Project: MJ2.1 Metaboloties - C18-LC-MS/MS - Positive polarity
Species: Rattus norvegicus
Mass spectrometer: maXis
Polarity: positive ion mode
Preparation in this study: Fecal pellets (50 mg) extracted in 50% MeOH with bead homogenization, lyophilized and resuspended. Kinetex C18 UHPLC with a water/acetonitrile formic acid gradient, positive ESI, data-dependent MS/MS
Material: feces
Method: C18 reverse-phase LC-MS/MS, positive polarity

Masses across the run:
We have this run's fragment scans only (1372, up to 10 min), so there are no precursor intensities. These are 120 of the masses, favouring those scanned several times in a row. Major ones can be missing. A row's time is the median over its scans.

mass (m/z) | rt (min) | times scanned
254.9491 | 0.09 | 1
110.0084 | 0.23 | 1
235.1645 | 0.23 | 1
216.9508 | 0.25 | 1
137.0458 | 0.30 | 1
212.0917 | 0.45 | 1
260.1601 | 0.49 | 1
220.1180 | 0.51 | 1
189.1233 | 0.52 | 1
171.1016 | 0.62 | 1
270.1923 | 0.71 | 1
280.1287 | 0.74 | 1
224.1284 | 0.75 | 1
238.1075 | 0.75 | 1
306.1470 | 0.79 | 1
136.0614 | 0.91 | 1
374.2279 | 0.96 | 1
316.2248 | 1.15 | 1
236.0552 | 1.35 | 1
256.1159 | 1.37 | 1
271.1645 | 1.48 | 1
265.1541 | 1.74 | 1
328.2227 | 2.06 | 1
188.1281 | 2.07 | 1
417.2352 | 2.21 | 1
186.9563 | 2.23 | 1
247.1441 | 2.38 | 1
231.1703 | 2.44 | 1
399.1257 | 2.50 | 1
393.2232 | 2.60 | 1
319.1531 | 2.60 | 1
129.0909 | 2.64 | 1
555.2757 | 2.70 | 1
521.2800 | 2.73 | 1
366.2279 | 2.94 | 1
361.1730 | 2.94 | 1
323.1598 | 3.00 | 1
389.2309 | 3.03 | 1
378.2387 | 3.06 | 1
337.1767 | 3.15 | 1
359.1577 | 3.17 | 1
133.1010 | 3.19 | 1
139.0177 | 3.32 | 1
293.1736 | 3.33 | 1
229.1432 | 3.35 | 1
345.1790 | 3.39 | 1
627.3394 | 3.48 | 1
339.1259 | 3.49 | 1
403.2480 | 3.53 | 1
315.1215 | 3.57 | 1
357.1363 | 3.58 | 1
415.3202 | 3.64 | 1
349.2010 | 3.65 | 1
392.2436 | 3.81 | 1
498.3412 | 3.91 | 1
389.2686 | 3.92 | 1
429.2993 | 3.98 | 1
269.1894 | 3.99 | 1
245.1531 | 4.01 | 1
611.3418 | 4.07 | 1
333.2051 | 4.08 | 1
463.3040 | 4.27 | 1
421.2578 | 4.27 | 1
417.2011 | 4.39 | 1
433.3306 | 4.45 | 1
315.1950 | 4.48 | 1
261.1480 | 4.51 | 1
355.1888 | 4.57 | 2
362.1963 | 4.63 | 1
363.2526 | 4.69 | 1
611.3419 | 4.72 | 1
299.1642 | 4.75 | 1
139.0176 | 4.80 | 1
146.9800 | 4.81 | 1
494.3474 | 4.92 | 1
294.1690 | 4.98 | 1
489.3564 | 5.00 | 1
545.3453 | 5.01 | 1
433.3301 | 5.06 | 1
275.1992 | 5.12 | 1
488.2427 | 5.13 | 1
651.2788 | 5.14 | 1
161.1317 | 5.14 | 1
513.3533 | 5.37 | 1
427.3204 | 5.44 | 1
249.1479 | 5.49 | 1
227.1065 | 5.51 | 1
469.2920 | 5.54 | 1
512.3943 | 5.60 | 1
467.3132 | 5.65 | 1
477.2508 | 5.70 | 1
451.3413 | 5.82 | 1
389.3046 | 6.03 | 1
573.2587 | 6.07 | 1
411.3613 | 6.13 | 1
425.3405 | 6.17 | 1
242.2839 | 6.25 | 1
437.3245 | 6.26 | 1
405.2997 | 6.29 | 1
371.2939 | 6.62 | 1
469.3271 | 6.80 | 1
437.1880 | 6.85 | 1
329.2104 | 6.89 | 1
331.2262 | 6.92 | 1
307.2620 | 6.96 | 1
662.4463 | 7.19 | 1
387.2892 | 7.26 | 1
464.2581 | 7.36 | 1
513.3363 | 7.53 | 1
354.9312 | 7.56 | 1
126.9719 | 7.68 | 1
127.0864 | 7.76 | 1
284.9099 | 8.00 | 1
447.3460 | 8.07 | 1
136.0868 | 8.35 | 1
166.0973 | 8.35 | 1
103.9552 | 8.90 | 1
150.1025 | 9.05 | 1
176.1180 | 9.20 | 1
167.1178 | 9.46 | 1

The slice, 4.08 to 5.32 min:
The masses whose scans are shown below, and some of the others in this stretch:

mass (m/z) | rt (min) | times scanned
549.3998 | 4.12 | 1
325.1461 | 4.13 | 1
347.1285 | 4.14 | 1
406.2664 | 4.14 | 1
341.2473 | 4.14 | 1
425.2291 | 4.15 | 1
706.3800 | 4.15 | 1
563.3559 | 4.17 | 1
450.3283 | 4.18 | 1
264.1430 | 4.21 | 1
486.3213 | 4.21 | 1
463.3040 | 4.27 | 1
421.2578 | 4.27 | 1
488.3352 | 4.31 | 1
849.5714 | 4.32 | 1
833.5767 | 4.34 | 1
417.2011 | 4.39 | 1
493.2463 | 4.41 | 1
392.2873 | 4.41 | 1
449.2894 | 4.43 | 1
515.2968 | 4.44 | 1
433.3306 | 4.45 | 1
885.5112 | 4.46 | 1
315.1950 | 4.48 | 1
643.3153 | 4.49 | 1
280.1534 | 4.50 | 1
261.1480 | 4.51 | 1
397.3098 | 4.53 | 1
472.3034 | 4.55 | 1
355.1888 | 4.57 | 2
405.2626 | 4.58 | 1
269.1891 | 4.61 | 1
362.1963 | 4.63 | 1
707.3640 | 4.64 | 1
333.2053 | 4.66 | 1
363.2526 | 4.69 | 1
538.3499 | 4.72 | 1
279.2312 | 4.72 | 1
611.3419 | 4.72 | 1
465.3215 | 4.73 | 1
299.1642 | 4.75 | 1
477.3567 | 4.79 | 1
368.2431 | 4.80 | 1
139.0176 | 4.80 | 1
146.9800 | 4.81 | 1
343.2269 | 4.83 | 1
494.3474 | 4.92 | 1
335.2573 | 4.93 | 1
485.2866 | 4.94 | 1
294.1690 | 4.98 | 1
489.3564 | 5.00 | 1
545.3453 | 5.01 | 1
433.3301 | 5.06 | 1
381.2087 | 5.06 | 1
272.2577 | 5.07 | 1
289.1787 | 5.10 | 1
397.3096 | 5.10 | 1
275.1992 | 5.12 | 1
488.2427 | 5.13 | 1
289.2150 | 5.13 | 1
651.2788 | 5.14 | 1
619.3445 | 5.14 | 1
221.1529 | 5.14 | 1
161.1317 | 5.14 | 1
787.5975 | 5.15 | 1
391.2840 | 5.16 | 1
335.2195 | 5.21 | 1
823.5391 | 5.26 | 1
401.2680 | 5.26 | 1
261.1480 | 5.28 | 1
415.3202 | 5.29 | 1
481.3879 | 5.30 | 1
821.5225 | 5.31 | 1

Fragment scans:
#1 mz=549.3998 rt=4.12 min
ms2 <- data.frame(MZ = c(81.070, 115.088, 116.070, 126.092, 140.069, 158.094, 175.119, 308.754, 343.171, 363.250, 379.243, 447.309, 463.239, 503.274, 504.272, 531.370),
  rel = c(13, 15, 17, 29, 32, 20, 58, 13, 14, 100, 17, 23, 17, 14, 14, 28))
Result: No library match. No confident formula. Fragments with one fitting formula: 126.092 C7H12NO+, 116.070 C5H10NO2+, 81.070 C6H9+.

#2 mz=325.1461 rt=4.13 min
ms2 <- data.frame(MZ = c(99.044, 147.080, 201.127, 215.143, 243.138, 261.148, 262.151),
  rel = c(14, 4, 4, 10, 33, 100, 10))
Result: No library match. Ranked ion formulas (unconfirmed): C17H25O4S+ 0.54. If right, neutral C17H24O4S, [M+H]+. If C17H25O4S+: peaks explained: 261.148 C16H21O3+, 243.138 C16H19O2+, 215.143 C15H19O+, 201.127 C14H17O+, 147.080 C10H11O+, 99.044 C5H7O2+.

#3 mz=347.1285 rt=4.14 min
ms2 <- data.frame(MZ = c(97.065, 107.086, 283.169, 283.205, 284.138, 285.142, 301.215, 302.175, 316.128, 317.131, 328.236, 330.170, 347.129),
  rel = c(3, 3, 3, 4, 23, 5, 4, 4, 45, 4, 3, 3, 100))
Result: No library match. No confident formula. Fragments with one fitting formula: 107.086 C8H11+, 97.065 C6H9O+.

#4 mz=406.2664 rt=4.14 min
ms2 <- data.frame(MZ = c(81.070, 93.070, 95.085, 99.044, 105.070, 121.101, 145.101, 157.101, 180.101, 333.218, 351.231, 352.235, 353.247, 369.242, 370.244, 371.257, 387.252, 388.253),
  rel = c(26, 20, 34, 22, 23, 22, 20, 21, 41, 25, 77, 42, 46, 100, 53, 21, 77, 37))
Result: Likely formula C24H36O5 ([M+H]+, ion C24H37O5+). Estimated probability 0.81. Class: Steroids and steroid derivatives. The selected precursor is its M+1 isotope peak.

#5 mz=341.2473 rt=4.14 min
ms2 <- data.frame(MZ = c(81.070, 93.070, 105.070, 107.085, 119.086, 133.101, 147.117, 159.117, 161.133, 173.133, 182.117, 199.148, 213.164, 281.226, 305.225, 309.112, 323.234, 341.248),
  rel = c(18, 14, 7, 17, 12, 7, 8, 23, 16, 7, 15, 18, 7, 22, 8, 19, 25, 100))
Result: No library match. No confident formula. Precursor loses C2H4O2 to 281.226. Fragments with one fitting formula: 173.133 C13H17+, 161.133 C12H17+, 159.117 C12H15+, 147.117 C11H15+, 133.101 C10H13+, 119.086 C9H11+, 107.085 C8H11+, 105.070 C8H9+, 93.070 C7H9+, 81.070 C6H9+.

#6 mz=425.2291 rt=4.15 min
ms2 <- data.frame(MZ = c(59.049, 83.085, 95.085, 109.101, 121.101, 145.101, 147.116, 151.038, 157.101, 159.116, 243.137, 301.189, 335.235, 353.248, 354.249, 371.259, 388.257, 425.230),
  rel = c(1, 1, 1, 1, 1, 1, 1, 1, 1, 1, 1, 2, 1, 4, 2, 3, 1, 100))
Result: Tentatively Dehydrocholic acid, CC(CCC(=O)O)C1CCC2C3C(=O)CC4CC(=O)CCC4(C)C3CC(=O)C12C or a related isomer (C24H34O5, [M+Na]+). Estimated probability 0.57.
Peak assignments:
- 59.049 C3H7O+
- 83.085 C6H11+
- 95.085 C7H11+
- 109.101 C8H13+
- 121.101 C9H13+
- 145.101 C11H13+
- 147.116 C11H15+
- 151.038 C8H7O3+
- 157.101 C12H13+
- 159.116 C12H15+
- 243.137 C16H19O2+
- 425.230 C24H34NaO5+ (precursor)
Structure candidates for C24H34O5 [M+Na]+, most likely first:
- 11% Dehydrocholic acid, CC(CCC(=O)O)C1CCC2C3C(=O)CC4CC(=O)CCC4(C)C3CC(=O)C12C
- 8% Telocinobufagin, CC12CCC(O)CC1(O)CCC1C2CCC2(C)C(c3ccc(=O)oc3)CCC12O
- 8% Gamabufotalin, CC12CCC(O)CC1CCC1C2C(O)CC2(C)C(c3ccc(=O)oc3)CCC12O
- 6% 12alpha-hydroxybufalin, CC12CCC(O)CC1CCC1C2CC(O)C2(C)C(c3ccc(=O)oc3)CCC12O
- 5% Bufogenin B, CC12CCC(O)CC1CCC1C2CCC2(C)C(c3ccc(=O)oc3)C(O)CC12O
- 62% none of these

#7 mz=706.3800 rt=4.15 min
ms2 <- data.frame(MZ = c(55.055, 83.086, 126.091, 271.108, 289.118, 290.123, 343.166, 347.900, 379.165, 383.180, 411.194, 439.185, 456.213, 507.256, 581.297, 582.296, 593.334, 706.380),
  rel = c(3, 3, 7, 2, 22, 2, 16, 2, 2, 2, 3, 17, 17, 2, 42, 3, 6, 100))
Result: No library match. No confident formula. Fragments with one fitting formula: 126.091 C7H12NO+, 83.086 C6H11+, 55.055 C4H7+.

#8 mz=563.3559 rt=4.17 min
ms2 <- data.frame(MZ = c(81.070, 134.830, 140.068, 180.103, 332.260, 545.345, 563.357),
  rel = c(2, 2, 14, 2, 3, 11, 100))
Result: Best ion formula, uncertain: C30H52NaO8+. A better scan would help confirm this.

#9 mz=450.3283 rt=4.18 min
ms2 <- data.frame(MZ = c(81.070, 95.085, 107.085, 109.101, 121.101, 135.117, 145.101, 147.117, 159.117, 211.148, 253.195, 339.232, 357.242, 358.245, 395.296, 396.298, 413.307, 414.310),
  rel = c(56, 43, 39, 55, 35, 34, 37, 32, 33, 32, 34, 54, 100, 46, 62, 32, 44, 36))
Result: Composition C27H45O5+; not identified further. The selected precursor is its M+1 isotope peak. Estimated probability 0.96.

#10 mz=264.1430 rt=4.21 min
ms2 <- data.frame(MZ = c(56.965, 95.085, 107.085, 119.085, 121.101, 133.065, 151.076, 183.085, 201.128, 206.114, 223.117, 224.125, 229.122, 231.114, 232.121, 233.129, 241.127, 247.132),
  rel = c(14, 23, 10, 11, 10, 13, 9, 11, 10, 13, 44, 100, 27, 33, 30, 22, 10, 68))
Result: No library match. No confident formula. Fragments with one fitting formula: 121.101 C9H13+, 119.085 C9H11+, 107.085 C8H11+, 95.085 C7H11+.

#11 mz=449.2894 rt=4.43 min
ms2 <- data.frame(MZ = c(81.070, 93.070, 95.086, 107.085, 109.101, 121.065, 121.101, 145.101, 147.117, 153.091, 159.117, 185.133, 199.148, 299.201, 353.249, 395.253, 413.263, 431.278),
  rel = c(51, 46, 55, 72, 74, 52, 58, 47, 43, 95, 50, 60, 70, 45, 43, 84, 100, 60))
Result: Composition C26H41O6+; not identified further. Estimated probability 1.00.
Peak assignments:
- 81.070 C6H9+
- 93.070 C7H9+
- 95.086 C7H11+
- 107.085 C8H11+
- 109.101 C8H13+
- 121.065 C8H9O+
- 121.101 C9H13+
- 145.101 C11H13+
- 147.117 C11H15+
- 153.091 C9H13O2+
- 159.117 C12H15+
- 185.133 C14H17+
- 199.148 C15H19+
- 299.201 C20H27O2+
- 431.278 C26H39O5+ (loss of H2O)

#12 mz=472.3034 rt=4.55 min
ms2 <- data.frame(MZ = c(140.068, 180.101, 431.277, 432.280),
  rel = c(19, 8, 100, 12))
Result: [M+Na]+ of C26H43NO5; probably Glycoursodeoxycholic acid, CC(CCC(=O)NCC(=O)O)C1CCC2C3C(O)CC4CC(O)CCC4(C)C3CCC12C or a near isomer. Estimated probability 0.84. Class: Steroids and steroid derivatives. This ion alone may not settle the call.
Peak assignments:
- 140.068 C5H11NNaO2+
- 180.101 C10H14NO2+
- 431.277 C24H40NaO5+ (loss of C2H3N)

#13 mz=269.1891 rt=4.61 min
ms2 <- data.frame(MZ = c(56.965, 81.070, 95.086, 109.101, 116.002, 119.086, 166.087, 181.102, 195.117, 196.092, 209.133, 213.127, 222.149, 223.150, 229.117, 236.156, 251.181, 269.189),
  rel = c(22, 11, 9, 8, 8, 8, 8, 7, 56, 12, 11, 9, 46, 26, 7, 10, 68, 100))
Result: Composition C19H25O+; not identified further. A better scan would help confirm this.

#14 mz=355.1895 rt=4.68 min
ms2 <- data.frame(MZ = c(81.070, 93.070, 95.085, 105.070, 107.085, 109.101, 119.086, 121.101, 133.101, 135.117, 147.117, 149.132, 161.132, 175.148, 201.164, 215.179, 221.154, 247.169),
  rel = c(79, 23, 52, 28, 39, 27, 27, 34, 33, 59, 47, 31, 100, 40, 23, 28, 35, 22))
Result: Best ion formula, uncertain: C20H28NaO4+. A better scan would help confirm this. Estimated probability 0.63.
Peak assignments:
- 81.070 C6H9+
- 93.070 C7H9+
- 95.085 C7H11+
- 105.070 C8H9+
- 107.085 C8H11+
- 109.101 C8H13+
- 119.086 C9H11+
- 121.101 C9H13+
- 133.101 C10H13+
- 135.117 C10H15+
- 147.117 C11H15+
- 149.132 C11H17+
- 161.132 C12H17+
- 175.148 C13H19+
- 201.164 C15H21+
- 215.179 C16H23+
- 221.154 C14H21O2+
- 247.169 C16H23O2+

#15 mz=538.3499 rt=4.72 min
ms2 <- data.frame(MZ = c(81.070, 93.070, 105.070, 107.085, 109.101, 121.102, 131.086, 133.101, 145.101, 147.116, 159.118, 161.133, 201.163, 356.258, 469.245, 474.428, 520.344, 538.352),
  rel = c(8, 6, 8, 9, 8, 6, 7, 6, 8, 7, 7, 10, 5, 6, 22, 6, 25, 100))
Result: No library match. No confident formula. Fragments with one fitting formula: 145.101 C11H13+, 133.101 C10H13+, 131.086 C10H11+, 121.102 C9H13+, 109.101 C8H13+, 107.085 C8H11+, 105.070 C8H9+, 93.070 C7H9+, 81.070 C6H9+.

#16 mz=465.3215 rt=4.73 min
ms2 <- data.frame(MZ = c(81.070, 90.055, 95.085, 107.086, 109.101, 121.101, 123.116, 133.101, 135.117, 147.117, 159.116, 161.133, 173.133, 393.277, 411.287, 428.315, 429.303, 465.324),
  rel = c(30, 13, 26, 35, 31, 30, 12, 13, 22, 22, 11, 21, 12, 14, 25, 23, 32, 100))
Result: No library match. No confident formula. Fragments with one fitting formula: 173.133 C13H17+, 161.133 C12H17+, 159.116 C12H15+, 147.117 C11H15+, 135.117 C10H15+, 133.101 C10H13+, 123.116 C9H15+, 121.101 C9H13+, 109.101 C8H13+, 107.086 C8H11+, 95.085 C7H11+, 90.055 C3H8NO2+, 81.070 C6H9+.

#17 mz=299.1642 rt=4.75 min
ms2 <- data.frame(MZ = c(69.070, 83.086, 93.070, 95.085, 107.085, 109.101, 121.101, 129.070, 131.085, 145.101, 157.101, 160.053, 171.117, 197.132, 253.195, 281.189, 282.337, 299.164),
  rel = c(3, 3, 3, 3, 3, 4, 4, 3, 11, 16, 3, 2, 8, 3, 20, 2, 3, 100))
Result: Composition C19H23O3+; not identified further. Estimated probability 0.99.
Peak assignments:
- 69.070 C5H9+
- 83.086 C6H11+
- 93.070 C7H9+
- 95.085 C7H11+
- 107.085 C8H11+
- 109.101 C8H13+
- 121.101 C9H13+
- 129.070 C10H9+
- 131.085 C10H11+
- 145.101 C11H13+
- 157.101 C12H13+
- 171.117 C13H15+
- 197.132 C15H17+
- 299.164 C19H23O3+ (precursor)

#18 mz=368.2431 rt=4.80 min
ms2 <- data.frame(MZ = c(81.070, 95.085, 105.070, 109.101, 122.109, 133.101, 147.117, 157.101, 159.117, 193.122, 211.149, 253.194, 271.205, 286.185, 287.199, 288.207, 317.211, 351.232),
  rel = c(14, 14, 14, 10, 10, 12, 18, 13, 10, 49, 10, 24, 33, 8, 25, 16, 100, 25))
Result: Likely formula C20H30O5 ([M+NH4]+, ion C20H34NO5+). Estimated probability 0.90.
Peak assignments:
- 81.070 C6H9+
- 95.085 C7H11+
- 105.070 C8H9+
- 109.101 C8H13+
- 133.101 C10H13+
- 147.117 C11H15+
- 157.101 C12H13+
- 159.117 C12H15+
- 193.122 C12H17O2+
- 253.194 C19H25+
- 271.205 C19H27O+

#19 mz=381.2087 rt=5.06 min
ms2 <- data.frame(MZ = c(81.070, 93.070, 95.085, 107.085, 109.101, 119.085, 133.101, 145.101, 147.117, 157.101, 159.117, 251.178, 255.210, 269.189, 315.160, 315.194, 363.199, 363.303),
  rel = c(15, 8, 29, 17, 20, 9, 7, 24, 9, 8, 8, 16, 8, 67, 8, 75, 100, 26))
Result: Best ion formula, uncertain: C21H33O4S+. Estimated probability 0.54.
Peak assignments:
- 81.070 C6H9+
- 93.070 C7H9+
- 95.085 C7H11+
- 107.085 C8H11+
- 109.101 C8H13+
- 119.085 C9H11+
- 133.101 C10H13+
- 145.101 C11H13+
- 147.117 C11H15+
- 157.101 C12H13+
- 159.117 C12H15+
- 251.178 C19H23+
- 255.210 C19H27+
- 269.189 C19H25O+
- 315.194 C20H27O3+
- 363.199 C21H31O3S+ (loss of H2O)

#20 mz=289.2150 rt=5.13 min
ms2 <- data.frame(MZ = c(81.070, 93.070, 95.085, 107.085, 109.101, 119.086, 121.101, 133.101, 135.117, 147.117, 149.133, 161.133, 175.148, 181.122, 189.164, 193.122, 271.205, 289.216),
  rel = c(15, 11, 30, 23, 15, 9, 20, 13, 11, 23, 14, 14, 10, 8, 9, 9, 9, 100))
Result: Composition C19H29O2+; not identified further. Estimated probability 1.00.
Peak assignments:
- 81.070 C6H9+
- 93.070 C7H9+
- 95.085 C7H11+
- 107.085 C8H11+
- 109.101 C8H13+
- 119.086 C9H11+
- 121.101 C9H13+
- 133.101 C10H13+
- 135.117 C10H15+
- 147.117 C11H15+
- 149.133 C11H17+
- 161.133 C12H17+
- 175.148 C13H19+
- 181.122 C11H17O2+
- 189.164 C14H21+
- 193.122 C12H17O2+ (loss of C7H12)
- 271.205 C19H27O+ (loss of H2O)
- 289.216 C19H29O2+ (precursor)

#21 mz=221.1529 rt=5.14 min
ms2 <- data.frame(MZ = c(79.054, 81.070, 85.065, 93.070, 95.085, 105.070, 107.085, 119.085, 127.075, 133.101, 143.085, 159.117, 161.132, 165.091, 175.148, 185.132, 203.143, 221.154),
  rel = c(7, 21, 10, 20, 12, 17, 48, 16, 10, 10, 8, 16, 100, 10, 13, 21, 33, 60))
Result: Likely formula C14H20O2 ([M+H]+, ion C14H21O2+). Estimated probability 0.86.
Peak assignments:
- 79.054 C6H7+
- 81.070 C6H9+
- 85.065 C5H9O+
- 93.070 C7H9+
- 95.085 C7H11+
- 105.070 C8H9+
- 107.085 C8H11+
- 119.085 C9H11+
- 127.075 C7H11O2+ (loss of C7H10)
- 133.101 C10H13+ (loss of C4H8O2)
- 143.085 C11H11+
- 159.117 C12H15+ (loss of C2H6O2)
- 161.132 C12H17+ (loss of C2H4O2)
- 165.091 C10H13O2+ (loss of C4H8)
- 175.148 C13H19+ (loss of CH2O2)
- 185.132 C14H17+ (loss of 2 H2O)
- 203.143 C14H19O+ (loss of H2O)
- 221.154 C14H21O2+ (precursor)

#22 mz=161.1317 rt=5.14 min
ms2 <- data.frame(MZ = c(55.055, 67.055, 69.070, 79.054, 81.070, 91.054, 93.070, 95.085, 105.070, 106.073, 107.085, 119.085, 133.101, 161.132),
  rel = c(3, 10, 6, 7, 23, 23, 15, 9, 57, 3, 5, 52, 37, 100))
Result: Composition C12H17+; not identified further. Estimated probability 0.99.
Peak assignments:
- 55.055 C4H7+
- 67.055 C5H7+ (loss of C7H10)
- 69.070 C5H9+ (loss of C7H8)
- 79.054 C6H7+ (loss of C6H10)
- 81.070 C6H9+ (loss of C6H8)
- 91.054 C7H7+ (loss of C5H10)
- 93.070 C7H9+ (loss of C5H8)
- 95.085 C7H11+ (loss of C5H6)
- 105.070 C8H9+ (loss of C4H8)
- 107.085 C8H11+ (loss of C4H6)
- 119.085 C9H11+ (loss of C3H6)
- 133.101 C10H13+ (loss of C2H4)
- 161.132 C12H17+ (precursor)

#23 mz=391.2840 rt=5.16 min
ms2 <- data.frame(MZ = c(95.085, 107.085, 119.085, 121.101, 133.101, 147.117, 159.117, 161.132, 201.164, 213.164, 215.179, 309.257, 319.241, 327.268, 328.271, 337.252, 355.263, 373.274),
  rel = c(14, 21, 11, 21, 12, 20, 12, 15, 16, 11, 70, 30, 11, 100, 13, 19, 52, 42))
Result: Level 2: 12-Ketolithocholic acid | C24H38O4 | [M+H]+ | CC(CCC(=O)O)C1CCC2C3CCC4CC(O)CCC4(C)C3CC(=O)C12C. Belongs to Lipids and lipid-like molecules / Steroids and steroid derivatives.
Peak assignments:
- 95.085 C7H11+
- 107.085 C8H11+
- 119.085 C9H11+
- 121.101 C9H13+
- 133.101 C10H13+
- 147.117 C11H15+
- 159.117 C12H15+
- 161.132 C12H17+
- 201.164 C15H21+
- 213.164 C16H21+
- 215.179 C16H23+
- 309.257 C23H33+
- 319.241 C24H31+
- 327.268 C23H35O+ (loss of CH2O2 + H2O)
- 337.252 C24H33O+ (loss of 3 H2O)
- 355.263 C24H35O2+ (loss of 2 H2O)
- 373.274 C24H37O3+ (loss of H2O)

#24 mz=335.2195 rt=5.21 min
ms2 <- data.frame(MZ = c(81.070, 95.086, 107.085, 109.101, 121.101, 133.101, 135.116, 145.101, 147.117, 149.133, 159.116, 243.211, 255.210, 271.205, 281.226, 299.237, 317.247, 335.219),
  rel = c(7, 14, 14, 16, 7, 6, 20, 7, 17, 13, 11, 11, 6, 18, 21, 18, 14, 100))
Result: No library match. No confident formula. Precursor loses CH2O2 + H2O to 271.205. Fragments with one fitting formula: 159.116 C12H15+, 149.133 C11H17+, 145.101 C11H13+, 135.116 C10H15+, 133.101 C10H13+, 121.101 C9H13+, 109.101 C8H13+, 107.085 C8H11+, 95.086 C7H11+, 81.070 C6H9+.

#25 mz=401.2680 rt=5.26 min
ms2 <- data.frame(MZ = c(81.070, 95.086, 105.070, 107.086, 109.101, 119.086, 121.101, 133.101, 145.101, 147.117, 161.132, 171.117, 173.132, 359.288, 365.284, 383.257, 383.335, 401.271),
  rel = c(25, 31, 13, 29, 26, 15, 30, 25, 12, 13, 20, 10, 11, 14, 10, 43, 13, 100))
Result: Composition C25H37O4+; not identified further. Estimated probability 0.99.
Peak assignments:
- 81.070 C6H9+
- 95.086 C7H11+
- 105.070 C8H9+
- 107.086 C8H11+
- 109.101 C8H13+
- 119.086 C9H11+
- 121.101 C9H13+
- 133.101 C10H13+
- 145.101 C11H13+
- 147.117 C11H15+
- 161.132 C12H17+
- 171.117 C13H15+
- 173.132 C13H17+
- 383.257 C25H35O3+ (loss of H2O)
- 401.271 C25H37O4+ (precursor)

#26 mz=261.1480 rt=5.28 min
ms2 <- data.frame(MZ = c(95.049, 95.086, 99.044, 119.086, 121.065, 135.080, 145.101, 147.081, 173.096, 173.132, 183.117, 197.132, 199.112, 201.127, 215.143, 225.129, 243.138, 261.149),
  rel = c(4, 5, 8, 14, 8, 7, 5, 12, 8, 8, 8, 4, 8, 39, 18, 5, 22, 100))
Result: Composition C16H21O3+; not identified further. Estimated probability 1.00.
Peak assignments:
- 95.049 C6H7O+
- 95.086 C7H11+
- 99.044 C5H7O2+
- 119.086 C9H11+
- 121.065 C8H9O+
- 135.080 C9H11O+
- 145.101 C11H13+
- 147.081 C10H11O+
- 173.096 C12H13O+ (loss of C4H8O2)
- 173.132 C13H17+ (loss of C3H4O3)
- 183.117 C14H15+ (loss of C2H6O3)
- 197.132 C15H17+ (loss of CH2O2 + H2O)
- 199.112 C14H15O+ (loss of C2H6O2)
- 201.127 C14H17O+ (loss of C2H4O2)
- 215.143 C15H19O+ (loss of CH2O2)
- 243.138 C16H19O2+ (loss of H2O)
- 261.149 C16H21O3+ (precursor)

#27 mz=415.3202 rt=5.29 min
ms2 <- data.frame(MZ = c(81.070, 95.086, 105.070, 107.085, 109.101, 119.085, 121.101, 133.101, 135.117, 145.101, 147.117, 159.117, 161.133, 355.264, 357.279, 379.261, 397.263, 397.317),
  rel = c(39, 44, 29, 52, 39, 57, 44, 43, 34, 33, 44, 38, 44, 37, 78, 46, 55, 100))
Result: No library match. No confident formula. Fragments with one fitting formula: 161.133 C12H17+, 159.117 C12H15+, 147.117 C11H15+, 145.101 C11H13+, 135.117 C10H15+, 133.101 C10H13+, 121.101 C9H13+, 119.085 C9H11+, 109.101 C8H13+, 107.085 C8H11+, 105.070 C8H9+, 95.086 C7H11+, 81.070 C6H9+.

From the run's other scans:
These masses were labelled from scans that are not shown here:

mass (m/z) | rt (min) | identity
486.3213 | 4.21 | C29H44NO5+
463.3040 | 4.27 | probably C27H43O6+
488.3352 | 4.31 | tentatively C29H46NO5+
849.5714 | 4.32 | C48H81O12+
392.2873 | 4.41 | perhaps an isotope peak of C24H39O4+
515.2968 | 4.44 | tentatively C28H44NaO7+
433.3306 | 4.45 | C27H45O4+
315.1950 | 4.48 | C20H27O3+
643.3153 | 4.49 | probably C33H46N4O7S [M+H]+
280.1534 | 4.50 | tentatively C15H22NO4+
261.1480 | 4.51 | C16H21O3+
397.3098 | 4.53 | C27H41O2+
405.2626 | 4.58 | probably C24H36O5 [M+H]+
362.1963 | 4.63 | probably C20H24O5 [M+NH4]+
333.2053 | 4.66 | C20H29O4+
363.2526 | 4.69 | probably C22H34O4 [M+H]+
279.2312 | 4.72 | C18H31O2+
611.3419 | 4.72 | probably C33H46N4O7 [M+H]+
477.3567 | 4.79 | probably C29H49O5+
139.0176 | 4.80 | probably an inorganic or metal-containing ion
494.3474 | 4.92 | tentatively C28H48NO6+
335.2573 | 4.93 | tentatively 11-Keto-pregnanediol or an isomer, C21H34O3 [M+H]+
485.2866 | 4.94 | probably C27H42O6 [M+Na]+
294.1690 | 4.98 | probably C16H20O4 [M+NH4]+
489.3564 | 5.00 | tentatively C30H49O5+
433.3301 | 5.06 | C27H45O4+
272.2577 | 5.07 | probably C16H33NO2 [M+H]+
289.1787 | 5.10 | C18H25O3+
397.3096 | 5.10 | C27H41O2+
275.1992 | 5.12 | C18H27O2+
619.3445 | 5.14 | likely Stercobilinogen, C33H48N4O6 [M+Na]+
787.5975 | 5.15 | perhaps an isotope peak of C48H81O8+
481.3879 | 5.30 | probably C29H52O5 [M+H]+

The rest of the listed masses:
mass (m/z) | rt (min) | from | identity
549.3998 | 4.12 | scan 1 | not assigned
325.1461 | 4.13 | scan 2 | not assigned
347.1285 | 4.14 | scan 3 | not assigned
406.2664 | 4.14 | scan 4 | perhaps an isotope peak of C24H37O5+
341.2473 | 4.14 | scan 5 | not assigned
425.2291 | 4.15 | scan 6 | tentatively Dehydrocholic acid or an isomer, C24H34O5 [M+Na]+
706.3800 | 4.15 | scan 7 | not assigned
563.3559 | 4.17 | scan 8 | tentatively C30H52NaO8+
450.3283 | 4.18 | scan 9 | perhaps an isotope peak of C27H45O5+
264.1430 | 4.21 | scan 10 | not assigned
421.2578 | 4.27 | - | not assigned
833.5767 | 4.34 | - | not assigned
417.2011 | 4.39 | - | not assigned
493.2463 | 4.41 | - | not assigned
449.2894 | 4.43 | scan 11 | C26H41O6+
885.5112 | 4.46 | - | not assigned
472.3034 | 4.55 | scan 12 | likely Glycoursodeoxycholic acid or an isomer, C26H43NO5 [M+Na]+
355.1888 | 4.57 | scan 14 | tentatively C20H28NaO4+
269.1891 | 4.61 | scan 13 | probably C19H25O+
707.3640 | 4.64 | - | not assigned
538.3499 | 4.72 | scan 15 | not assigned
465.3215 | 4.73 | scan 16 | not assigned
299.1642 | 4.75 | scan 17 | C19H23O3+
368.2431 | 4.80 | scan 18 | probably C20H30O5 [M+NH4]+
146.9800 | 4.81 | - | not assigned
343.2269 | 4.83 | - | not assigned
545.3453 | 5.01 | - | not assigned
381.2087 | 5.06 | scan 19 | tentatively C21H33O4S+
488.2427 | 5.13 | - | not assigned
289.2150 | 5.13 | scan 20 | C19H29O2+
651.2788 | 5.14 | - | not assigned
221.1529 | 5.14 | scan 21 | probably C14H20O2 [M+H]+
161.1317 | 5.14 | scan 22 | C12H17+
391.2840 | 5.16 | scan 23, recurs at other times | putatively 12-Ketolithocholic acid, C24H38O4 [M+H]+ (perhaps background, or a peak's tail)
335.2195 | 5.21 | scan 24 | not assigned
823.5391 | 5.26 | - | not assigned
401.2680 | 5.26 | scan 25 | C25H37O4+
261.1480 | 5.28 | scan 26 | C16H21O3+
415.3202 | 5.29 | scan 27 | not assigned
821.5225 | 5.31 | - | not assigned